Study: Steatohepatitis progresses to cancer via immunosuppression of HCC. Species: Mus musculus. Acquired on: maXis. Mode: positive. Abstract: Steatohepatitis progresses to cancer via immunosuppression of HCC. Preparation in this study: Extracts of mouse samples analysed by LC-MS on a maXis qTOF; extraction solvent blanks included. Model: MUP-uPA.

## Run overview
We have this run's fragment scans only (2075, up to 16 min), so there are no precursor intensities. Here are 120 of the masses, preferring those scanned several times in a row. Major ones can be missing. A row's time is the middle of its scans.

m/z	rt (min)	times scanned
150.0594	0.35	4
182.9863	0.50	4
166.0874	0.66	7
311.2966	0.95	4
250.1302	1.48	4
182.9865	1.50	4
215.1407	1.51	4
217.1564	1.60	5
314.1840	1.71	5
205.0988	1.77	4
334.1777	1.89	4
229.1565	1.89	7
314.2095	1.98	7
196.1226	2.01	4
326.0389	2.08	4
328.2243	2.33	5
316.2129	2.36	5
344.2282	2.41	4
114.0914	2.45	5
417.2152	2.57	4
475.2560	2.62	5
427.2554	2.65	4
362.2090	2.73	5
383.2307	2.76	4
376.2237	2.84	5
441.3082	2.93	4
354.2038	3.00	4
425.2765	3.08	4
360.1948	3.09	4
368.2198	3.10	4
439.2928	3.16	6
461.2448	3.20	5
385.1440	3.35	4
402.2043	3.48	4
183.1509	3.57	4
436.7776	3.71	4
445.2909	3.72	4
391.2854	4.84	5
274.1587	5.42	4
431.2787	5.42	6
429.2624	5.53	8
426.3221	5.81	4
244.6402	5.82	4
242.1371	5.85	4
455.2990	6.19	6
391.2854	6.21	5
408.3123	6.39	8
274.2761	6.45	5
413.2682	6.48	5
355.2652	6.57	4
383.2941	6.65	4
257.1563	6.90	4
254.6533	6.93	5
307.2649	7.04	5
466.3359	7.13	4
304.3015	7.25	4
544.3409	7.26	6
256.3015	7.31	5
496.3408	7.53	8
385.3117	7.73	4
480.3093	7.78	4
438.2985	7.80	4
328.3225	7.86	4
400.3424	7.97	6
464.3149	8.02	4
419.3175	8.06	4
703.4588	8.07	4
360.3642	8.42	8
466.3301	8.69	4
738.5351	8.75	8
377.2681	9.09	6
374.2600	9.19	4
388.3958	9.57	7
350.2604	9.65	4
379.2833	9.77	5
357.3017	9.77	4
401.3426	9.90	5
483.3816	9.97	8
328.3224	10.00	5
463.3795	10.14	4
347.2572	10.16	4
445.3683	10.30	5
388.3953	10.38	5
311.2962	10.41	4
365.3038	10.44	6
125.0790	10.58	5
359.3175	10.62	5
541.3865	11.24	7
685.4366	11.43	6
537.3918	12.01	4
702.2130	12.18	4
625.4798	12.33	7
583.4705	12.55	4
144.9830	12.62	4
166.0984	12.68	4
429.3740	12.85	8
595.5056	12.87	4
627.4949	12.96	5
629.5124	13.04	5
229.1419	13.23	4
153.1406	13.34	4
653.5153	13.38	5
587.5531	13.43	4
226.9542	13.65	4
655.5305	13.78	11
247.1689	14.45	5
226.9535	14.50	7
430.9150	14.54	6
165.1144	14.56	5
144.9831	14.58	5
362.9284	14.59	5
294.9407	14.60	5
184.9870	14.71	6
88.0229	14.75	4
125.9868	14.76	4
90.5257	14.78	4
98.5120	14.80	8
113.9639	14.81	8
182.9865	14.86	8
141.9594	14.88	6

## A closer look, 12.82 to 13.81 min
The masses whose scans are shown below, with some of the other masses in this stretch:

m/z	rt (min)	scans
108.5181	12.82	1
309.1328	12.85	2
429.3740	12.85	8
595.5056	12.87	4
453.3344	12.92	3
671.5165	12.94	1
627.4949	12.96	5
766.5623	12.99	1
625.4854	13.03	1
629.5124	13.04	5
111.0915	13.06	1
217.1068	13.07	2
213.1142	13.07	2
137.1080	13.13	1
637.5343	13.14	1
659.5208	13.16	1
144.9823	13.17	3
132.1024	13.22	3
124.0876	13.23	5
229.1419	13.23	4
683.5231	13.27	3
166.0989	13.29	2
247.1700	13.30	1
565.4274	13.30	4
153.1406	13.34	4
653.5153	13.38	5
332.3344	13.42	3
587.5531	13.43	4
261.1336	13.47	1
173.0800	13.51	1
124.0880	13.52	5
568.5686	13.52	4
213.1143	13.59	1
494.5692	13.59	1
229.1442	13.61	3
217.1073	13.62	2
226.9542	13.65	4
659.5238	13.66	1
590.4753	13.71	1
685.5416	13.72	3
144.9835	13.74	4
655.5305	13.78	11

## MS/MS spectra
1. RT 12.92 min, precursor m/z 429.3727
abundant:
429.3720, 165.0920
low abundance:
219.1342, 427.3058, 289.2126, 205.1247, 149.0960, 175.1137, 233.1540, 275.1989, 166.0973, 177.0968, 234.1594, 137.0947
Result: Ion formula C29H49O2+; adduct and structure open.
Peaks: 429.3720: C29H49O2+ precursor | 275.1989: C18H27O2+ | 233.1540: C15H21O2+ | 165.0920: C10H13O2+ | 149.0960: C10H13O+ | 137.0947: C9H13O+

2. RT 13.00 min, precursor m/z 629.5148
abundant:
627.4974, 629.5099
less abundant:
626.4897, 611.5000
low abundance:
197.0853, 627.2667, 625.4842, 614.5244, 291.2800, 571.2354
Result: Tentative composition C38H70NaO5+. This ion alone may not settle the call.

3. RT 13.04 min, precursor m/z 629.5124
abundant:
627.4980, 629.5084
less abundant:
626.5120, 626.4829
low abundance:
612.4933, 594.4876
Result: Tentative composition C38H70NaO5+. This ion alone may not settle the call.

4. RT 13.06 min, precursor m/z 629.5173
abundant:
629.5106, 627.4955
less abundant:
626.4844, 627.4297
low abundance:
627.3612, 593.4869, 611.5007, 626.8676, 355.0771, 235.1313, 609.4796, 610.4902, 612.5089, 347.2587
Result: Tentative formulas, best first: C40H69O5+, score 0.11.

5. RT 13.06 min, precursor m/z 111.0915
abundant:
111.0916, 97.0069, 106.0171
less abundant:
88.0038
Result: Tentative composition C6H11N2+. Some main peaks are unassigned, so the spectrum may be mixed.

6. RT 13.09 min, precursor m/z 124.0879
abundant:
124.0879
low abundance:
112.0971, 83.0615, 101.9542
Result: Ion formula C6H10N3+; adduct and structure open. A better scan would help confirm this.

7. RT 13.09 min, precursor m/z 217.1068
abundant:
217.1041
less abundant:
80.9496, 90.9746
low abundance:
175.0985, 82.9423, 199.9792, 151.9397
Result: Reads as inorganic or metal-containing ion.

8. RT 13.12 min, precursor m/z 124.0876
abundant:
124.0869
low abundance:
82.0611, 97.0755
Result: Tentative composition C6H10N3+. A better scan would help confirm this.

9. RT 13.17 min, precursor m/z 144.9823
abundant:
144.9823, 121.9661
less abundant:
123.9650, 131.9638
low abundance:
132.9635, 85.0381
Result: Tentative composition C5H2N2NaS+. A better scan would help confirm this. Some main peaks are unassigned, so the spectrum may be mixed.

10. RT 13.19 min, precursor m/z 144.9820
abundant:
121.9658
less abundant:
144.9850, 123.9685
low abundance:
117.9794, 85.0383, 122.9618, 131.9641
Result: Reads as inorganic or metal-containing ion.

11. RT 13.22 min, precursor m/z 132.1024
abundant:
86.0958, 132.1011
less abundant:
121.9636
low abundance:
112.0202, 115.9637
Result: [M+H]+ of C6H13NO2; a weak lead is Leucine, CC(C)CC(N)C(=O)O or something close to it. A better scan would help confirm this.
Peaks: 132.1011: C6H14NO2+ precursor | 86.0958: C5H12N+

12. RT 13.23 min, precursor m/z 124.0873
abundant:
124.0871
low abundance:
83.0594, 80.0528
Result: Ion formula C6H10N3+; adduct and structure open. A better scan would help confirm this.
Peaks: 124.0871: C6H10N3+ precursor | 83.0594: C4H7N2+

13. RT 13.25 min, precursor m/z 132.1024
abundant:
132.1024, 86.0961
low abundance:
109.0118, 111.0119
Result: C6H14NO2+; most likely C6H13NO2 as [M+H]+. No structure assigned. Class: Carboxylic acids and derivatives. A better scan would help confirm this.
Peaks: 132.1024: C6H14NO2+ precursor | 86.0961: C5H12N+
Possible structures for C6H13NO2 [M+H]+ (probability): 47% Leucine, CC(C)CC(N)C(=O)O | 6% Isoleucine, CCC(C)C(N)C(=O)O | 47% not listed

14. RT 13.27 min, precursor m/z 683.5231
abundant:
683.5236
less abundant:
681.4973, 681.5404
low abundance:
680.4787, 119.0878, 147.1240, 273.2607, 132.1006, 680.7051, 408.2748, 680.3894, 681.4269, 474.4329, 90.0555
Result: Low-mass fragments fit 147.1240 C5H15N4O+, 90.0555 C3H8NO2+.

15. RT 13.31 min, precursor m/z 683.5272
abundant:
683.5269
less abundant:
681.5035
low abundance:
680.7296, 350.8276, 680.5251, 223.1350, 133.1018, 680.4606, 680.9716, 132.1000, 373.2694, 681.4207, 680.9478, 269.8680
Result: Low-mass fragments fit 133.1018 C10H13+.

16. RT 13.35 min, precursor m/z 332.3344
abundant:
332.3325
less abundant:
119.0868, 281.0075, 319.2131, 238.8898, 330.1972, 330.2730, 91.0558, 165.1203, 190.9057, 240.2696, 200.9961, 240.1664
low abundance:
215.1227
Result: Ion formula C23H42N+; adduct and structure open. A better scan would help confirm this.

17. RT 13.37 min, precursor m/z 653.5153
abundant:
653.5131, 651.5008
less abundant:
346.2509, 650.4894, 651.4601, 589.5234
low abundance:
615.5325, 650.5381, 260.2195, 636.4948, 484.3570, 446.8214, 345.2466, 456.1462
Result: No confident match or formula.

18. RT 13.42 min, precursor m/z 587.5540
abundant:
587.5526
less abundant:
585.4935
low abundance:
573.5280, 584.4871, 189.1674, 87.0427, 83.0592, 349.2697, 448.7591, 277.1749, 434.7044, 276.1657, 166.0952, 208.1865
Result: Ion formula C36H72N2NaO2+; adduct and structure open. This ion alone may not settle the call.

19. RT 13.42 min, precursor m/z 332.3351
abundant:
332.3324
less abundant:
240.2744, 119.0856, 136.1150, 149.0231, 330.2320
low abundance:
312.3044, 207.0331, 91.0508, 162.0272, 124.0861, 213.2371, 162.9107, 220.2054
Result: Ion formula C23H42N+; adduct and structure open. A better scan would help confirm this.

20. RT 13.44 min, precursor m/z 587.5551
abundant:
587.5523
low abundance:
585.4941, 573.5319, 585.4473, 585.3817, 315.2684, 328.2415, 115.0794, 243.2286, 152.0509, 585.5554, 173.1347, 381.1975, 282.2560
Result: Ion formula C36H72N2NaO2+; adduct and structure open. This ion alone may not settle the call.

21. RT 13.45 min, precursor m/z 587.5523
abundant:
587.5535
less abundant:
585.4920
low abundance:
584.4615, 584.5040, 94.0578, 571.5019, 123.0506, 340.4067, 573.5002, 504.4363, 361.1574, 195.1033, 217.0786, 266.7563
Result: Tentative composition C36H72N2NaO2+. This ion alone may not settle the call.

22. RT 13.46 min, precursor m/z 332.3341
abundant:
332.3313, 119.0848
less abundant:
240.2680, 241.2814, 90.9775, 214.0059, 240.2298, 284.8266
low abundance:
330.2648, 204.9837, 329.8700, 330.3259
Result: Ion formula C23H42N+; adduct and structure open. A better scan would help confirm this.

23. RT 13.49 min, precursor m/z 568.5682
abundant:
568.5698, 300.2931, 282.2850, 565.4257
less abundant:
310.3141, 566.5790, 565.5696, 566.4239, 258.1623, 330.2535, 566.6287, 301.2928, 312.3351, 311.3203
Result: Tentative composition C36H74NO3+. A better scan would help confirm this. Some main peaks are unassigned, so the spectrum may be mixed.

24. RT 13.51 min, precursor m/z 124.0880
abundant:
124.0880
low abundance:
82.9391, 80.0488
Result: Ion formula C6H10N3+; adduct and structure open. A better scan would help confirm this.

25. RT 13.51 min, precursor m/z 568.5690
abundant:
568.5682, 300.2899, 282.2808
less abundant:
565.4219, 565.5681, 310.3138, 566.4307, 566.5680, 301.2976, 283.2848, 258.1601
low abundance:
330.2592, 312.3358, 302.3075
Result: Tentative composition C36H74NO3+. A better scan would help confirm this.

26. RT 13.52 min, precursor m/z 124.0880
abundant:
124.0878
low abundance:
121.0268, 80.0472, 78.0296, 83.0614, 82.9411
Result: Tentative composition C6H10N3+. A better scan would help confirm this.

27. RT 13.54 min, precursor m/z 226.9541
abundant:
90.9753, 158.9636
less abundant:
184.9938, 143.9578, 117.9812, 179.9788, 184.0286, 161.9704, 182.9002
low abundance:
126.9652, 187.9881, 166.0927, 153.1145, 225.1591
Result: Reads as salt cluster ion.

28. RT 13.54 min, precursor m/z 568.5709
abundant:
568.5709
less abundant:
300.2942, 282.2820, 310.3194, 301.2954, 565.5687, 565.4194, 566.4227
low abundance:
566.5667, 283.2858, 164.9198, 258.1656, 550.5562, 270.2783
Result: Ion formula C36H74NO3+; adduct and structure open. A better scan would help confirm this.

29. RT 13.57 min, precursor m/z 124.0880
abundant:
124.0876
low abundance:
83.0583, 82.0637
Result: Tentative composition C6H10N3+. A better scan would help confirm this.

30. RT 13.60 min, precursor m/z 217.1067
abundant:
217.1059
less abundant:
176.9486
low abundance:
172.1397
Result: Reads as inorganic or metal-containing ion. A better scan would help confirm this.

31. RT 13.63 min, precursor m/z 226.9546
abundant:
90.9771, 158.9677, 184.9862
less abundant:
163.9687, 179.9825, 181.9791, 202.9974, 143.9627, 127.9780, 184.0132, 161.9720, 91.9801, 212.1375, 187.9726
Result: Reads as salt cluster ion. A better scan would help confirm this.

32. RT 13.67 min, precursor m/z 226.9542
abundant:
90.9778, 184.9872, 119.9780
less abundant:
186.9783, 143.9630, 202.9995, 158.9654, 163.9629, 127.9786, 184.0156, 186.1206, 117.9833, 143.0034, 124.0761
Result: Reads as salt cluster ion. A better scan would help confirm this.

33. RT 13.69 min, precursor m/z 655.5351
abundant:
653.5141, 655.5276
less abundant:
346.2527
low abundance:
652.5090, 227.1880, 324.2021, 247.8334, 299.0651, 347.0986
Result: Tentative composition C42H71O5+. A better scan would help confirm this.

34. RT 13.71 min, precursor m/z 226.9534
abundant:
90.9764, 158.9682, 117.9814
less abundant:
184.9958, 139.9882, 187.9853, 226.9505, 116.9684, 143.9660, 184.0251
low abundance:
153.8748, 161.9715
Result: Reads as salt cluster ion.

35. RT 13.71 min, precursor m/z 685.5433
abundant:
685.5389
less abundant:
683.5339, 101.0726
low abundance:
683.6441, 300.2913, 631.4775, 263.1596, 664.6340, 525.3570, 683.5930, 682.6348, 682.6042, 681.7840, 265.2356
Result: Low-mass fragments fit 101.0726 C4H9N2O+.

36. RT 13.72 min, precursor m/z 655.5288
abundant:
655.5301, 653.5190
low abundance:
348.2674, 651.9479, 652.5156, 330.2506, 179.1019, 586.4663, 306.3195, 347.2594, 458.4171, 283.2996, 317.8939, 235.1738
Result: Tentative composition C42H71O5+. A better scan would help confirm this.

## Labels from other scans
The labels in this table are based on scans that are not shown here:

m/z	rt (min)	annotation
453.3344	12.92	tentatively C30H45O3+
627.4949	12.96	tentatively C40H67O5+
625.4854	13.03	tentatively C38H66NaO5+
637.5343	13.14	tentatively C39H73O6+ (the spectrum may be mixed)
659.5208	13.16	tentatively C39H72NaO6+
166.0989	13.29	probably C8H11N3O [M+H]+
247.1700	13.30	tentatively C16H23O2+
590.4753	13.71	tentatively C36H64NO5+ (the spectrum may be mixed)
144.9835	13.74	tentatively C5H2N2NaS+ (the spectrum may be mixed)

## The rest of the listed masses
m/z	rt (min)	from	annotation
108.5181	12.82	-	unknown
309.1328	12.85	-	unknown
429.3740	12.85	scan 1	C29H49O2+
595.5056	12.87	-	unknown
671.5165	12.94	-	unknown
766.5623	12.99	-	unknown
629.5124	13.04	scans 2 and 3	tentatively C38H70NaO5+
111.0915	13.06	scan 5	tentatively C6H11N2+ (the spectrum may be mixed)
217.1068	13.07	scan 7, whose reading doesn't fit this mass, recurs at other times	unknown (perhaps background, or a peak's tail)
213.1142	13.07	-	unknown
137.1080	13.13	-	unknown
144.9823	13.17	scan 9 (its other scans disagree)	tentatively C5H2N2NaS+ (the spectrum may be mixed)
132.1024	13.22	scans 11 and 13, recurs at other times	tentatively Leucine or an isomer, C6H13NO2 [M+H]+ (perhaps background, or a peak's tail)
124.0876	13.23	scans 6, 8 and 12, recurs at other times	probably C6H10N3+ (perhaps background, or a peak's tail)
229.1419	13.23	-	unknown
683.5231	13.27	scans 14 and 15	unknown
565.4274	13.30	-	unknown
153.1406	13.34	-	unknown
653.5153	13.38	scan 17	unknown
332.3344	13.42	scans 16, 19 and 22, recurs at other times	probably C23H42N+ (perhaps background, or a peak's tail)
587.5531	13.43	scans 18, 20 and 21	probably C36H72N2NaO2+
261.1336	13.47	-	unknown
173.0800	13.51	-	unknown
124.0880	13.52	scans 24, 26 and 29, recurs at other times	probably C6H10N3+ (perhaps background, or a peak's tail)
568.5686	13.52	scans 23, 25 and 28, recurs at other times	tentatively C36H74NO3+ (the spectrum may be mixed) (perhaps background, or a peak's tail)
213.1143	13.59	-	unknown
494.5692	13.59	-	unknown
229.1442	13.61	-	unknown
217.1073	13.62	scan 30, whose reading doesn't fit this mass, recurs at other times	unknown (perhaps background, or a peak's tail)
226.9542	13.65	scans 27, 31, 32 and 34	probably a salt cluster ion
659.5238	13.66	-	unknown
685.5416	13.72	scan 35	unknown
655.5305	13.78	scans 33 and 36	tentatively C42H71O5+